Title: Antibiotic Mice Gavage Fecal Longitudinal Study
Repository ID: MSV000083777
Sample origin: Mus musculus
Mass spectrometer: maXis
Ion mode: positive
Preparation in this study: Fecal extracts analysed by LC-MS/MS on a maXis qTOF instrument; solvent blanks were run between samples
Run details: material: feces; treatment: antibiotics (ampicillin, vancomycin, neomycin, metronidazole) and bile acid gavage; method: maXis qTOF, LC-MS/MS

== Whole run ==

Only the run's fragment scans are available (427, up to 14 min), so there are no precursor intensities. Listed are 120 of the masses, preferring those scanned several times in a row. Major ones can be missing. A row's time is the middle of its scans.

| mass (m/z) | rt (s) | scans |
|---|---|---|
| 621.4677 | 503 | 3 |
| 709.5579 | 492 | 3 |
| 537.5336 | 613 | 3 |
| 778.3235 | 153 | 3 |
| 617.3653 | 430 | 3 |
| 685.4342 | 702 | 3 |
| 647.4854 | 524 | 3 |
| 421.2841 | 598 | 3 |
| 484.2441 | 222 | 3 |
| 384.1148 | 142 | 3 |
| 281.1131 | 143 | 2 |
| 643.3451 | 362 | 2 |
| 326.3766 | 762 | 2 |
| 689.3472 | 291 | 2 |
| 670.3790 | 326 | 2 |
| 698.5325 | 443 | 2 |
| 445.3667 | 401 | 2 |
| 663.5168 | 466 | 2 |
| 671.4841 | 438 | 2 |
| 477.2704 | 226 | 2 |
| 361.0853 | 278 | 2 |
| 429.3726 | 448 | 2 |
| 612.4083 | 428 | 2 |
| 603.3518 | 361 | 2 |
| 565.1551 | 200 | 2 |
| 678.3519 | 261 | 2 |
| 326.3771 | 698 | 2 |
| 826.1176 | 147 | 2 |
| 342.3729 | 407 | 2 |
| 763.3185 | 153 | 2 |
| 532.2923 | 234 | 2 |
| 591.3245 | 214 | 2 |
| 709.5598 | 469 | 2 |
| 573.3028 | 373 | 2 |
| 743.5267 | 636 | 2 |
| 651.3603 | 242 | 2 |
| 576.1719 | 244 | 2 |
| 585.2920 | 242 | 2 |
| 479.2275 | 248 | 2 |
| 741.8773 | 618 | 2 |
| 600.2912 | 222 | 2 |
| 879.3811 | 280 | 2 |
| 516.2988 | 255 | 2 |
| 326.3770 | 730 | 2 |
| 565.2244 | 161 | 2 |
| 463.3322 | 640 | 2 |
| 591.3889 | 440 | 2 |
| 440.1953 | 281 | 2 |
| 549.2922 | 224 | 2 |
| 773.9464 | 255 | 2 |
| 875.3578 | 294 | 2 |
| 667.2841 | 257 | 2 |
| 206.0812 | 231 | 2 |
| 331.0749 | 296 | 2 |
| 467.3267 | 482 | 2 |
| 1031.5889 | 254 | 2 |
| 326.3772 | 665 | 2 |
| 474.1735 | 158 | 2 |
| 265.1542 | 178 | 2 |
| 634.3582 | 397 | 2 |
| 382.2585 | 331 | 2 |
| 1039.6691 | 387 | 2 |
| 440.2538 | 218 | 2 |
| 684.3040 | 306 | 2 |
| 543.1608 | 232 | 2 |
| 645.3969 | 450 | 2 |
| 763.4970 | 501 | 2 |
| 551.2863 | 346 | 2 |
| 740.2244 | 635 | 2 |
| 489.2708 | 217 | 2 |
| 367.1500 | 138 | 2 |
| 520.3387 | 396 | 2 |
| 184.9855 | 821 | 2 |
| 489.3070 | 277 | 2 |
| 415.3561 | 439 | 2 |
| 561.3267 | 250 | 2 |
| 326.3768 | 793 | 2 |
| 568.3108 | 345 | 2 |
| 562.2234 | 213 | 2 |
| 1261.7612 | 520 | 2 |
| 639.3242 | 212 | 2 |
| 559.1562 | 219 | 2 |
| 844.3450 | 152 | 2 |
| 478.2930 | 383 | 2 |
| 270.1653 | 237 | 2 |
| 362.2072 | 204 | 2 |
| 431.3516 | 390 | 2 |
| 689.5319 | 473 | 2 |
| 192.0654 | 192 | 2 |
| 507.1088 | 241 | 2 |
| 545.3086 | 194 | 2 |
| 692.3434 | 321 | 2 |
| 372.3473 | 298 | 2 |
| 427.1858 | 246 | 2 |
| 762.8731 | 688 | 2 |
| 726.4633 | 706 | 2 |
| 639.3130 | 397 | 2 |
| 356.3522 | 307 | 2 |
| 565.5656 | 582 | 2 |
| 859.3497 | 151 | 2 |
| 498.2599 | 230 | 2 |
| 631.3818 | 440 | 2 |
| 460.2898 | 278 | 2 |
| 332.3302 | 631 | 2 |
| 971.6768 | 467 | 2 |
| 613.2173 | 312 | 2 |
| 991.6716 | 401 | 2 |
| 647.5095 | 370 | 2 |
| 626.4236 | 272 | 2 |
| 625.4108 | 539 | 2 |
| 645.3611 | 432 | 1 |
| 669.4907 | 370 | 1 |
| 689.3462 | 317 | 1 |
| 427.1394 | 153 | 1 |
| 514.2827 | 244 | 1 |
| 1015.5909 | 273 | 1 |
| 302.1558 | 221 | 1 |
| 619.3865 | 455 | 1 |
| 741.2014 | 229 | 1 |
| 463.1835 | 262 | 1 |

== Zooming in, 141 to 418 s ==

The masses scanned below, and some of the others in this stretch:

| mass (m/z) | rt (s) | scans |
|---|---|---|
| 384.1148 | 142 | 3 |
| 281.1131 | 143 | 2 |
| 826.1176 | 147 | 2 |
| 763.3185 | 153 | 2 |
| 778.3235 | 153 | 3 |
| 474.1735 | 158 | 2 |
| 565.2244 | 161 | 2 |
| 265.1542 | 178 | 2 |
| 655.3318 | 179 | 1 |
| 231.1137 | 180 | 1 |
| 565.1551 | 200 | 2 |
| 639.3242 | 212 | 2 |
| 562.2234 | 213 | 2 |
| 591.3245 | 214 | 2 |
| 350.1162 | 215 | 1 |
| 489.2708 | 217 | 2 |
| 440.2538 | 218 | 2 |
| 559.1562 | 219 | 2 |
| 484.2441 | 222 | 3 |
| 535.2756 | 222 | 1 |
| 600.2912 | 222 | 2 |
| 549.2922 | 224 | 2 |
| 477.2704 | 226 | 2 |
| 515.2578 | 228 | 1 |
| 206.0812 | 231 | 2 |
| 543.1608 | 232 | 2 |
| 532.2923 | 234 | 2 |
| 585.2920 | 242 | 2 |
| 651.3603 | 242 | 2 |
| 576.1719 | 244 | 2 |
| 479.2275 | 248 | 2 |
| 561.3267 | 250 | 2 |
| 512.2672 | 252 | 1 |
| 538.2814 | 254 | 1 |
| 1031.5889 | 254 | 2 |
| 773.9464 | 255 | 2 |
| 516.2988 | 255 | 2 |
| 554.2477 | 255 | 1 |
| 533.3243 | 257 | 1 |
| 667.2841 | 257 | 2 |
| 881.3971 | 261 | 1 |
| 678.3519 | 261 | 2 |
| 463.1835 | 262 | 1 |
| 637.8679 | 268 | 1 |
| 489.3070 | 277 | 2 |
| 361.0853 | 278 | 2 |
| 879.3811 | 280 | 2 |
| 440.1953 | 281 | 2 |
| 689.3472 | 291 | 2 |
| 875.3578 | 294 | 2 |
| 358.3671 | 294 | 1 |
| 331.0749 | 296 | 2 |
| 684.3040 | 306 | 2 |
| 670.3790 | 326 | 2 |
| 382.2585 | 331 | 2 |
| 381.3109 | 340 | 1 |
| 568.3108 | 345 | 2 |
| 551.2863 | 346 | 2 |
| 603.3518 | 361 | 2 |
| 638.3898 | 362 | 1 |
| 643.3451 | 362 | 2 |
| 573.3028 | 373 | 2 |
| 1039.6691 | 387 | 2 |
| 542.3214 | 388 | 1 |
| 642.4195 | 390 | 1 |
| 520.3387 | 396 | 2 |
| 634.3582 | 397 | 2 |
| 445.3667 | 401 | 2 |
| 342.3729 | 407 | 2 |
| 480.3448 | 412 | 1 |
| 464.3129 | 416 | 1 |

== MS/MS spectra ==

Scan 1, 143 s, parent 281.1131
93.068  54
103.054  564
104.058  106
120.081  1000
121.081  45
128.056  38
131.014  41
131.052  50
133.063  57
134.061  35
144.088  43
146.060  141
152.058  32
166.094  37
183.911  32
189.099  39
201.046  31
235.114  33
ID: C13H17N2O5+; most likely C13H16N2O5 as [M+H]+. No structure assigned. Estimated probability 0.95. Class: Carboxylic acids and derivatives.
Candidates for C13H16N2O5 [M+H]+, with the chance of each:
- H-phe-asp-oh, NC(Cc1ccccc1)C(=O)NC(CC(=O)O)C(=O)O, p=23%
- Asp-Phe, NC(CC(=O)O)C(=O)NC(Cc1ccccc1)C(=O)O, p=4%
- CC(NC(=O)NC(Cc1ccccc1)C(=O)O)C(=O)O (in silico), p=3%
- other, p=70%
Peak formulas, by exact mass:
- 103.054 = C8H7+
- 120.081 = C8H10N+
- 146.060 = C9H8NO+

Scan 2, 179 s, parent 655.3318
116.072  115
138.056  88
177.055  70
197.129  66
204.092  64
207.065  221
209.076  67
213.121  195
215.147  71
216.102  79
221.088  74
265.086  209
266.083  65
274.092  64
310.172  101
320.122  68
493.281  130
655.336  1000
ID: Losses from the precursor: C6H10O5 to 493.281.

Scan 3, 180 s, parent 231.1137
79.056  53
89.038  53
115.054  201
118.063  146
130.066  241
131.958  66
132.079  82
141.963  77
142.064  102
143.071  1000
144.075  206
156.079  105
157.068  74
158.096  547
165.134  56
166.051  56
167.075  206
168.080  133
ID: Ion formula C13H15N2O2+; adduct and structure open. This scan alone may not settle the call. Much of the strong signal is not assigned to this ion.

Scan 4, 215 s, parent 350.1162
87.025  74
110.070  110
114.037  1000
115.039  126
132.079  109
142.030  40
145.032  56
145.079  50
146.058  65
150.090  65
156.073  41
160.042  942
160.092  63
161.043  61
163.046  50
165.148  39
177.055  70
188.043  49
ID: Tentatively Ampicillin, CC1(C)SC2C(NC(=O)C(N)c3ccccc3)C(=O)N2C1C(=O)O or a related isomer (C16H19N3O4S, [M+H]+). Estimated probability 0.58.
Peak formulas, by exact mass:
- 110.070 = C5H8N3+
- 114.037 = C5H8NS+
- 145.032 = C6H9O2S+
- 145.079 = C6H13N2S+
- 160.042 = C6H10NO2S+
- 177.055 = C10H9O3+

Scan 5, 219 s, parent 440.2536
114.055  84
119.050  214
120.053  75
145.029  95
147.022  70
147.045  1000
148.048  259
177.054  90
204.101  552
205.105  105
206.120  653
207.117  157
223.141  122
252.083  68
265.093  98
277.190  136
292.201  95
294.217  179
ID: C25H34N3O4+; most likely C25H33N3O4 as [M+H]+. No structure assigned. Estimated probability 0.93.
Candidates for C25H33N3O4 [M+H]+, with the chance of each:
- O=C(C=Cc1ccc(O)cc1)NCCCCNCCCNC(=O)CCc1ccc(O)cc1 (in silico), p=19%
- other, p=81%
Peak formulas, by exact mass:
- 114.055 = C5H8NO2+
- 119.050 = C8H7O+
- 145.029 = C9H5O2+
- 147.045 = C9H7O2+
- 177.054 = C10H9O3+
- 204.101 = C12H14NO2+
- 207.117 = C16H15+
- 277.190 = C16H25N2O2+
- 292.201 = C16H26N3O2+
- 294.217 = C16H28N3O2+

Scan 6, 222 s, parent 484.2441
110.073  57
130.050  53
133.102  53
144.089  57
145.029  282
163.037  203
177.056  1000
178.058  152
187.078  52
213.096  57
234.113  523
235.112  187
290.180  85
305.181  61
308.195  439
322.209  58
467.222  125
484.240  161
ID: Ion formula C26H34N3O6+; adduct and structure open. Estimated probability 1.00.
Peak formulas, by exact mass:
- 130.050 = C5H8NO3+
- 163.037 = C7H5N3O2+•
- 177.056 = C13H7N+•
- 234.113 = C13H16NO3+
- 235.112 = C17H15O+
- 308.195 = C16H26N3O3+
- 484.240 = precursor

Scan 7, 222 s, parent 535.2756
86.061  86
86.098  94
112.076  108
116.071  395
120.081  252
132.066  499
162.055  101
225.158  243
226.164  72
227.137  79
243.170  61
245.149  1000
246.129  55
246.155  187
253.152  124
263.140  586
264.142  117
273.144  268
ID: Ion formula C26H39N4O8+; adduct and structure open. Estimated probability 0.94.
Peak formulas, by exact mass:
- 112.076 = C6H10NO+
- 116.071 = C5H10NO2+
- 120.081 = C8H10N+
- 132.066 = C5H10NO3+
- 162.055 = C9H8NO2+
- 243.170 = C12H23N2O3+
- 245.149 = C11H21N2O4+
- 246.129 = C18H16N+
- 263.140 = C14H19N2O3+
- 273.144 = C12H21N2O5+

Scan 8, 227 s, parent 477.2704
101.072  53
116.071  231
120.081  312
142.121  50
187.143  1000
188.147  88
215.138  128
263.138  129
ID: C24H37N4O6+; most likely C24H36N4O6 as [M+H]+. No structure assigned. Estimated probability 0.98. Class: Polypeptides.
Candidates for C24H36N4O6 [M+H]+, with the chance of each:
- CCC(C)C(NC(=O)C(N)C(C)O)C(=O)NC(Cc1ccccc1)C(=O)N1CCCC1C(=O)O (in silico), p=13%
- CC(C)CC(NC(=O)C(N)C(C)O)C(=O)NC(Cc1ccccc1)C(=O)N1CCCC1C(=O)O (in silico), p=8%
- other, p=79%
Peak formulas, by exact mass:
- 101.072 = C4H9N2O+
- 116.071 = C5H10NO2+
- 120.081 = C8H10N+
- 187.143 = C9H19N2O2+
- 215.138 = C10H19N2O3+
- 263.138 = C14H19N2O3+

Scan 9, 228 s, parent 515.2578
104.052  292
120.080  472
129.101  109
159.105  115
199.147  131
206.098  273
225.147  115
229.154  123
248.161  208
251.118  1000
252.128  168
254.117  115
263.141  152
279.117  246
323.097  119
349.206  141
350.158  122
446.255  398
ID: Low-mass fragments fit 120.080 C8H10N+.

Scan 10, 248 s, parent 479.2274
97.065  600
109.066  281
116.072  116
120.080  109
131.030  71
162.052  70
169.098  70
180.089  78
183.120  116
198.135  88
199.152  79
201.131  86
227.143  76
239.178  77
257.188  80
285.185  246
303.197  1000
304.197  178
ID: Losses from the precursor: C6H8O6 to 303.197. Low-mass fragments fit 116.072 C5H10NO2+, 109.066 C7H9O+.

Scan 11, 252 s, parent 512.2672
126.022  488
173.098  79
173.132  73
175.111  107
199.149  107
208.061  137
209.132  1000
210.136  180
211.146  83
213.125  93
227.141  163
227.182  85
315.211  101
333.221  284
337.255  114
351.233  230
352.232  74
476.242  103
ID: Ion formula C26H42NO7S+; adduct and structure open. Estimated probability 0.96. Class: Steroids and steroid derivatives.
Peak formulas, by exact mass:
- 126.022 = C2H8NO3S+
- 173.132 = C13H17+
- 199.149 = C15H19+
- 208.061 = C10H10NO4+
- 209.132 = C16H17+
- 227.182 = C14H27S+
- 315.211 = C24H27+
- 333.221 = C24H29O+
- 351.233 = C24H31O2+

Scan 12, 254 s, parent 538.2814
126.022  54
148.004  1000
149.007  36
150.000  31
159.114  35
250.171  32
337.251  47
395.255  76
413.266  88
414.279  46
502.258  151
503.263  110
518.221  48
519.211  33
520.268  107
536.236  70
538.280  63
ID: Ion formula C26H45NNaO7S+; adduct and structure open. Estimated probability 1.00. Class: Steroids and steroid derivatives.
Peak formulas, by exact mass:
- 126.022 = C2H8NO3S+
- 413.266 = C24H38NaO4+
- 414.279 = C24H41NNaOS+
- 520.268 = C26H43NNaO6S+ (loss of H2O)
- 538.280 = precursor

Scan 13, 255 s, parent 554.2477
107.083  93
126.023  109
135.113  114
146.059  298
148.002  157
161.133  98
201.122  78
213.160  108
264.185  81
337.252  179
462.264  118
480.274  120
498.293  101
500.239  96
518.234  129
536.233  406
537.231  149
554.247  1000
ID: Low-mass fragments fit 161.133 C12H17+, 135.113 C5H15N2O2+.

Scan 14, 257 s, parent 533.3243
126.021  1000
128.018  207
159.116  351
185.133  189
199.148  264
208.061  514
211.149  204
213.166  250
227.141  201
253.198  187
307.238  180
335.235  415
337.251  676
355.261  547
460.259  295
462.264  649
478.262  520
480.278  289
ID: C26H49N2O7S+; most likely C26H45NO7S as [M+NH4]+. No structure assigned. Estimated probability 0.89.
Candidates for C26H45NO7S [M+NH4]+, with the chance of each:
- CC(CCC(=O)O)C1CCC2C3C(O)CC4CC(NCCS(=O)(=O)O)CCC4(C)C3CC(O)C12C, p=10%
- CC(CCC(=O)NCCS(=O)(=O)O)C1CCC2C3(O)CCC4CC(O)CCC4(C)C3CC(O)C12C, p=8%
- taurohyocholic acid, CC(CCC(=O)NCCS(=O)(=O)O)C1CCC2C3C(O)C(O)C4CC(O)CCC4(C)C3CCC12C, p=8%
- Taurocholic acid, CC(CCC(=O)NCCS(=O)(=O)O)C1CCC2C3C(O)CC4CC(O)CCC4(C)C3CC(O)C12C, p=5%
- other, p=69%
Peak formulas, by exact mass:
- 128.018 = CH6NO6+
- 159.116 = C12H15+
- 185.133 = C14H17+
- 199.148 = C15H19+
- 208.061 = C10H10NO4+
- 211.149 = C16H19+
- 253.198 = C16H29S+
- 307.238 = C18H31N2O2+
- 460.259 = C22H40N2O6S+•
- 480.278 = C26H42NO5S+ (loss of 2 H2O + NH3)

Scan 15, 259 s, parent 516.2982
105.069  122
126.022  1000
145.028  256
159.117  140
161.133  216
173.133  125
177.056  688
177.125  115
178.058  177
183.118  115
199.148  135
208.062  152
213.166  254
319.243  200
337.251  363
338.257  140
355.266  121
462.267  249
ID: Appears at about the same time as scan 14, and the two masses fit one molecule, C26H45NO7S, as [M+NH4]+ there and [M+H]+ here. Formula C26H45NO7S, ion [M+H]+. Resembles taurohyocholic acid (CC(CCC(=O)NCCS(=O)(=O)O)C1CCC2C3C(O)C(O)C4CC(O)CCC4(C)C3CCC12C) but not peak for peak; possibly an isomer. Ambiguous: Taurocholic acid (CC(CCC(=O)NCCS(=O)(=O)O)C1CCC2C3C(O)CC4CC(O)CCC4(C)C3CC(O)C12C) fits too. Compound class: Steroids and steroid derivatives.
Peak formulas, by exact mass:
- 126.022 = C2H8NO3S+
- 159.117 = C12H15+
- 161.133 = C12H17+
- 173.133 = C13H17+
- 199.148 = C15H19+
- 208.062 = C10H10NO4+
- 213.166 = C13H25S+
- 319.243 = C24H31+
- 337.251 = C24H33O+
- 355.266 = C21H39O2S+
- 462.267 = C26H40NO4S+ (loss of 3 H2O)

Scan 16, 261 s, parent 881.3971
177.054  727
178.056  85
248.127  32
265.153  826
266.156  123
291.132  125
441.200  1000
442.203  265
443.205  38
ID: Ion formula C48H57N4O12+; adduct and structure open. Estimated probability 0.97.
Peak formulas, by exact mass:
- 177.054 = C10H9O3+
- 265.153 = C14H21N2O3+
- 291.132 = C15H19N2O4+

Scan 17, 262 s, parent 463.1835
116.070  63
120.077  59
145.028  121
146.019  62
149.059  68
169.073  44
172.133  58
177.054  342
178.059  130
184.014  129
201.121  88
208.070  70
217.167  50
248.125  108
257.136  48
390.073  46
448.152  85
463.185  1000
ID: [M+Na]+ of C24H28N2O6; best candidate, uncertain: Diferuloyl putrescine, COc1cc(C=CC(=O)NCCCCNC(=O)C=Cc2ccc(O)c(OC)c2)ccc1O. Another ion of the same compound would help confirm this. Estimated probability 0.60.
Peak formulas, by exact mass:
- 116.070 = C5H10NO2+
- 145.028 = C9H5O2+
- 149.059 = C9H9O2+
- 169.073 = C9H10N2Na+
- 172.133 = C9H18NO2+
- 177.054 = C10H9O3+
- 201.121 = C7H18N2NaO3+
- 217.167 = C12H22N2Na+
- 248.125 = C12H19NNaO3+
- 463.185 = precursor

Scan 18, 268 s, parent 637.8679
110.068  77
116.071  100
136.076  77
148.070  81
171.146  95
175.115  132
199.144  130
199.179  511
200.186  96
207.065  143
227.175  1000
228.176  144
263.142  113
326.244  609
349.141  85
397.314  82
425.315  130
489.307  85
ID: Low-mass fragments fit 136.076 C8H10NO+, 116.071 C5H10NO2+.

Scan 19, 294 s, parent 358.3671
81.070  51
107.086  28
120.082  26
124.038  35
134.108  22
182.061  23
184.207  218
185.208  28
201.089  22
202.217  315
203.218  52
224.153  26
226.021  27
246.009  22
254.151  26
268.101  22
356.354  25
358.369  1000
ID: Ion formula C22H48NO2+; adduct and structure open. Estimated probability 0.99.
Candidates for C22H48NO2 [M]+, with the chance of each:
- C[N+](C)(CCCCCCCCCCO)CCCCCCCCCCO (in silico), p=12%
- CCCCCCCCC(O)C[N+](C)(C)CC(O)CCCCCCCC (in silico), p=4%
- other, p=84%
Peak formulas, by exact mass:
- 81.070 = C6H9+
- 107.086 = C8H11+
- 184.207 = C12H26N+
- 202.217 = C12H28NO+
- 358.369 = precursor

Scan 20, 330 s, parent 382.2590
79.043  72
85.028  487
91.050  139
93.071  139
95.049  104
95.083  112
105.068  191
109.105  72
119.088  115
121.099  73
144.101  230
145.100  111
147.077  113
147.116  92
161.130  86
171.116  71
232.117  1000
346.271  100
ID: Lipid: CAR 14:3;O (C21H35NO5, [M+H]+).
Peak formulas, by exact mass:
- 85.028 = C4H5O2+
- 95.049 = C6H7O+
- 144.101 = C7H14NO2+
- 147.116 = C11H15+
- 171.116 = C13H15+
- 232.117 = C10H18NO5+

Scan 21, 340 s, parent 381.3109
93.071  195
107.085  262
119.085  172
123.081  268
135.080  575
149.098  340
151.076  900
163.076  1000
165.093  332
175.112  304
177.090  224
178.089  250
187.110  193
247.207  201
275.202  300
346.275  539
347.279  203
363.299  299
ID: Formula C22H40N2O3 ([M+H]+), rings plus double bonds: 4. No structure assigned.
Peak formulas, by exact mass:
- 93.071 = C7H9+
- 107.085 = C8H11+
- 119.085 = C9H11+
- 123.081 = C8H11O+
- 135.080 = C9H11O+
- 151.076 = C9H11O2+
- 163.076 = C10H11O2+
- 175.112 = C12H15O+
- 177.090 = C11H13O2+
- 247.207 = C17H27O+
- 346.275 = C22H36NO2+ (loss of H2O + NH3)
- 363.299 = C22H39N2O2+ (loss of H2O)

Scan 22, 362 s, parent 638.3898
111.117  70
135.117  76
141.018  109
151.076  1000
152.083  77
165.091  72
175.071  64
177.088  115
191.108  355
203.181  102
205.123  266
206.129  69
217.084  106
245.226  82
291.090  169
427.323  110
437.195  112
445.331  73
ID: C34H56NO10+; most likely C34H52O10 as [M+NH4]+. No structure assigned. Estimated probability 0.93.
Peak formulas, by exact mass:
- 111.117 = C8H15+
- 135.117 = C10H15+
- 141.018 = C6H5O4+
- 151.076 = C9H11O2+
- 165.091 = C10H13O2+
- 205.123 = C13H17O2+
- 245.226 = C18H29+
- 291.090 = C18H13NO3+•
- 445.331 = C28H45O4+

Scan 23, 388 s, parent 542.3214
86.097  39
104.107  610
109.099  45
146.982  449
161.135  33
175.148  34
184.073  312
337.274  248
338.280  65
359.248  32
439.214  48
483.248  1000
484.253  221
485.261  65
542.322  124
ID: Ion formula C26H50NNaO7P+; adduct and structure open. Estimated probability 0.99. Class: Glycerophospholipids.
Peak formulas, by exact mass:
- 104.107 = C5H14NO+
- 146.982 = C2H5NaO4P+
- 337.274 = C21H37O3+
- 483.248 = C23H41NaO7P+ (loss of C3H9N)
- 485.261 = C23H43NaO7P+ (loss of C3H7N)
- 542.322 = precursor

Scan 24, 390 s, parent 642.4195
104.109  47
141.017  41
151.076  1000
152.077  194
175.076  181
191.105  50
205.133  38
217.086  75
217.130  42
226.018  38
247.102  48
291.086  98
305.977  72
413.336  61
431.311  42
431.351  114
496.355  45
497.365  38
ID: C34H60NO10+; most likely C34H56O10 as [M+NH4]+. No structure assigned. Estimated probability 0.90. Class: Prenol lipids.
Peak formulas, by exact mass:
- 151.076 = C9H11O2+
- 175.076 = C11H11O2+
- 217.086 = C13H13O3+
- 291.086 = C15H15O6+
- 431.351 = C28H47O3+

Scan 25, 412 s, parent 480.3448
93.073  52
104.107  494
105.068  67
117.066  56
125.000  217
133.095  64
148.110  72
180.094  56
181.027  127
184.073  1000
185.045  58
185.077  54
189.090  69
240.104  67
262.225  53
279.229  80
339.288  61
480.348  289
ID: C24H51NO6P+; most likely C24H50NO6P as [M+H]+. No structure assigned. Estimated probability 0.94. Class: Glycerophospholipids.
Peak formulas, by exact mass:
- 104.107 = C5H14NO+
- 125.000 = C2H6O4P+
- 181.027 = C5H10O5P+
- 184.073 = C5H15NO4P+
- 189.090 = C12H13O2+
- 339.288 = C21H39O3+
- 480.348 = precursor

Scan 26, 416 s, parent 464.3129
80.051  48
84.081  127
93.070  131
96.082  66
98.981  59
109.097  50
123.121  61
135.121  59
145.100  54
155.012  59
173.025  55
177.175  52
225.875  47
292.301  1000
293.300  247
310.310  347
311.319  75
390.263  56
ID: C23H47NO6P+; most likely C23H46NO6P as [M+H]+. No structure assigned. Estimated probability 0.91.
Candidates for C23H46NO6P [M+H]+, with the chance of each:
- CCCCCC=CCC=CCCCCCCCCNCCOP(=O)(O)OCC(O)CO (in silico), p=14%
- other, p=86%
Peak formulas, by exact mass:
- 84.081 = C5H10N+
- 93.070 = C7H9+
- 96.082 = C6H10N+
- 292.301 = C20H38N+
- 310.310 = C20H40NO+

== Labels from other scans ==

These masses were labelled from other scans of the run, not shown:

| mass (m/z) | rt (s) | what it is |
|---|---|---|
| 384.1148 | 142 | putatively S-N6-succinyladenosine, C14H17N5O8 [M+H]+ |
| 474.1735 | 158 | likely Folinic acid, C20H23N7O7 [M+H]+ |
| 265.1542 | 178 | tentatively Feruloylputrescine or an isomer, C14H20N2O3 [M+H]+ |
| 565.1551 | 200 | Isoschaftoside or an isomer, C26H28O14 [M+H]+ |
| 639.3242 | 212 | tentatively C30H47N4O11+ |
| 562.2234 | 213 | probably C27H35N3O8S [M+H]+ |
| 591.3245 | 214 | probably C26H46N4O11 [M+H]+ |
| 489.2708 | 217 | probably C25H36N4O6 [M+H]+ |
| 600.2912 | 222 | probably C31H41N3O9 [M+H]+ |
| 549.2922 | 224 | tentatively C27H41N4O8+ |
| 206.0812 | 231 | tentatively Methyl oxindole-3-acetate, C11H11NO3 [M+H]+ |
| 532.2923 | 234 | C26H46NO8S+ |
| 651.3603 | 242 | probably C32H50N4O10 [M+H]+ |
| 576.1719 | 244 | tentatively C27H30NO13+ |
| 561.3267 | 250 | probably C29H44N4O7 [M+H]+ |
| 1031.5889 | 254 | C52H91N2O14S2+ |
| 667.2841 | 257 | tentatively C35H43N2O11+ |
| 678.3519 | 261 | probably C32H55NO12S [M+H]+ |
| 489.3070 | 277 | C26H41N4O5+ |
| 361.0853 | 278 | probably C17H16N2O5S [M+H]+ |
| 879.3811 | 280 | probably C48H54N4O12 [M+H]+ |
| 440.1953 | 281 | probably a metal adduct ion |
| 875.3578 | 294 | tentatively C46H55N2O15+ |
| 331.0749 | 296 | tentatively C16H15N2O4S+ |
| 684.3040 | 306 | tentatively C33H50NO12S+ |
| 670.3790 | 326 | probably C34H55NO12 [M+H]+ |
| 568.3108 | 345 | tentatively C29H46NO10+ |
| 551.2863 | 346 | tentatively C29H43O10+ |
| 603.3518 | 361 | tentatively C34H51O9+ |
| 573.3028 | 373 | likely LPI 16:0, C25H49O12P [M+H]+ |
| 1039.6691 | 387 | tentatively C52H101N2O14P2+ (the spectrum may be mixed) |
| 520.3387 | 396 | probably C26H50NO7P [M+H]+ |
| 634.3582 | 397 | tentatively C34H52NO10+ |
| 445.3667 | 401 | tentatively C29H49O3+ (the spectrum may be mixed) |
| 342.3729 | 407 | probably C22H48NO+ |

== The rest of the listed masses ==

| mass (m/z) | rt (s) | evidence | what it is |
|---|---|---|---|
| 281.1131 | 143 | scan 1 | probably C13H16N2O5 [M+H]+ |
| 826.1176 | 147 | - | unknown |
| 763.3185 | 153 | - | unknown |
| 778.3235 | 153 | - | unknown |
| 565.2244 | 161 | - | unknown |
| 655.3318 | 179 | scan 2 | unknown |
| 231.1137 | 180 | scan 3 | probably C13H15N2O2+ (the spectrum may be mixed) |
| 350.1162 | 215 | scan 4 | tentatively Ampicillin or an isomer, C16H19N3O4S [M+H]+ |
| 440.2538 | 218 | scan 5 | probably C25H33N3O4 [M+H]+ |
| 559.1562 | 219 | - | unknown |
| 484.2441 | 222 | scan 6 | C26H34N3O6+ |
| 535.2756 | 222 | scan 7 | C26H39N4O8+ |
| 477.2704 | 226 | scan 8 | probably C24H36N4O6 [M+H]+ |
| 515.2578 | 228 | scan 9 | unknown |
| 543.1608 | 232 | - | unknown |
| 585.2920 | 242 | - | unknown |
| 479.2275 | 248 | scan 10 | unknown |
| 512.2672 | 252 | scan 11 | C26H42NO7S+ |
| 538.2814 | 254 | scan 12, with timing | probably [M+Na]+ of the molecule that gives 516.2988 (tentatively taurohyocholic acid or an isomer) |
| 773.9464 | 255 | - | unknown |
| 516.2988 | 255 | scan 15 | tentatively taurohyocholic acid or an isomer, C26H45NO7S [M+H]+ |
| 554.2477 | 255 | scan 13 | unknown |
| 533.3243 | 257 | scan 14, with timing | probably [M+NH4]+ of the molecule that gives 516.2988 (tentatively taurohyocholic acid or an isomer) |
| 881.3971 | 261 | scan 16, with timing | probably [2M+H]+ of the molecule that gives 463.1835 (tentatively Diferuloyl putrescine) |
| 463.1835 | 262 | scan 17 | tentatively Diferuloyl putrescine, C24H28N2O6 [M+Na]+ |
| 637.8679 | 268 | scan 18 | unknown |
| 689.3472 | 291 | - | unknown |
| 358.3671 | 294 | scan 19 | C22H48NO2+ |
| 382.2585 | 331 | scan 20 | CAR 14:3;O, C21H35NO5 [M+H]+ |
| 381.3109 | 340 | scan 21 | probably C22H40N2O3 [M+H]+ |
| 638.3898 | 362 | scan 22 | probably C34H52O10 [M+NH4]+ |
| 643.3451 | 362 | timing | probably [M+Na]+ of the molecule that gives 638.3898 (C34H52O10) |
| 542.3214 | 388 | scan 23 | C26H50NNaO7P+ |
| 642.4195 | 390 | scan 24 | probably C34H56O10 [M+NH4]+ |
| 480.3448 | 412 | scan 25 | probably C24H50NO6P [M+H]+ |
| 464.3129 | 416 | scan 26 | probably C23H46NO6P [M+H]+ |

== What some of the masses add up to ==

- At 255 s, 3 masses probably come from one molecule, tentatively taurohyocholic acid or an isomer (C26H45NO7S): 516.2988 [M+H]+, 538.2814 [M+Na]+ and 533.3243 [M+NH4]+.
- At 262 s, 2 masses probably come from one molecule, tentatively Diferuloyl putrescine (C24H28N2O6): 463.1835 [M+Na]+ and 881.3971 [2M+H]+.
- At 362 s, 2 masses probably come from one molecule, C34H52O10: 638.3898 [M+NH4]+ and 643.3451 [M+Na]+.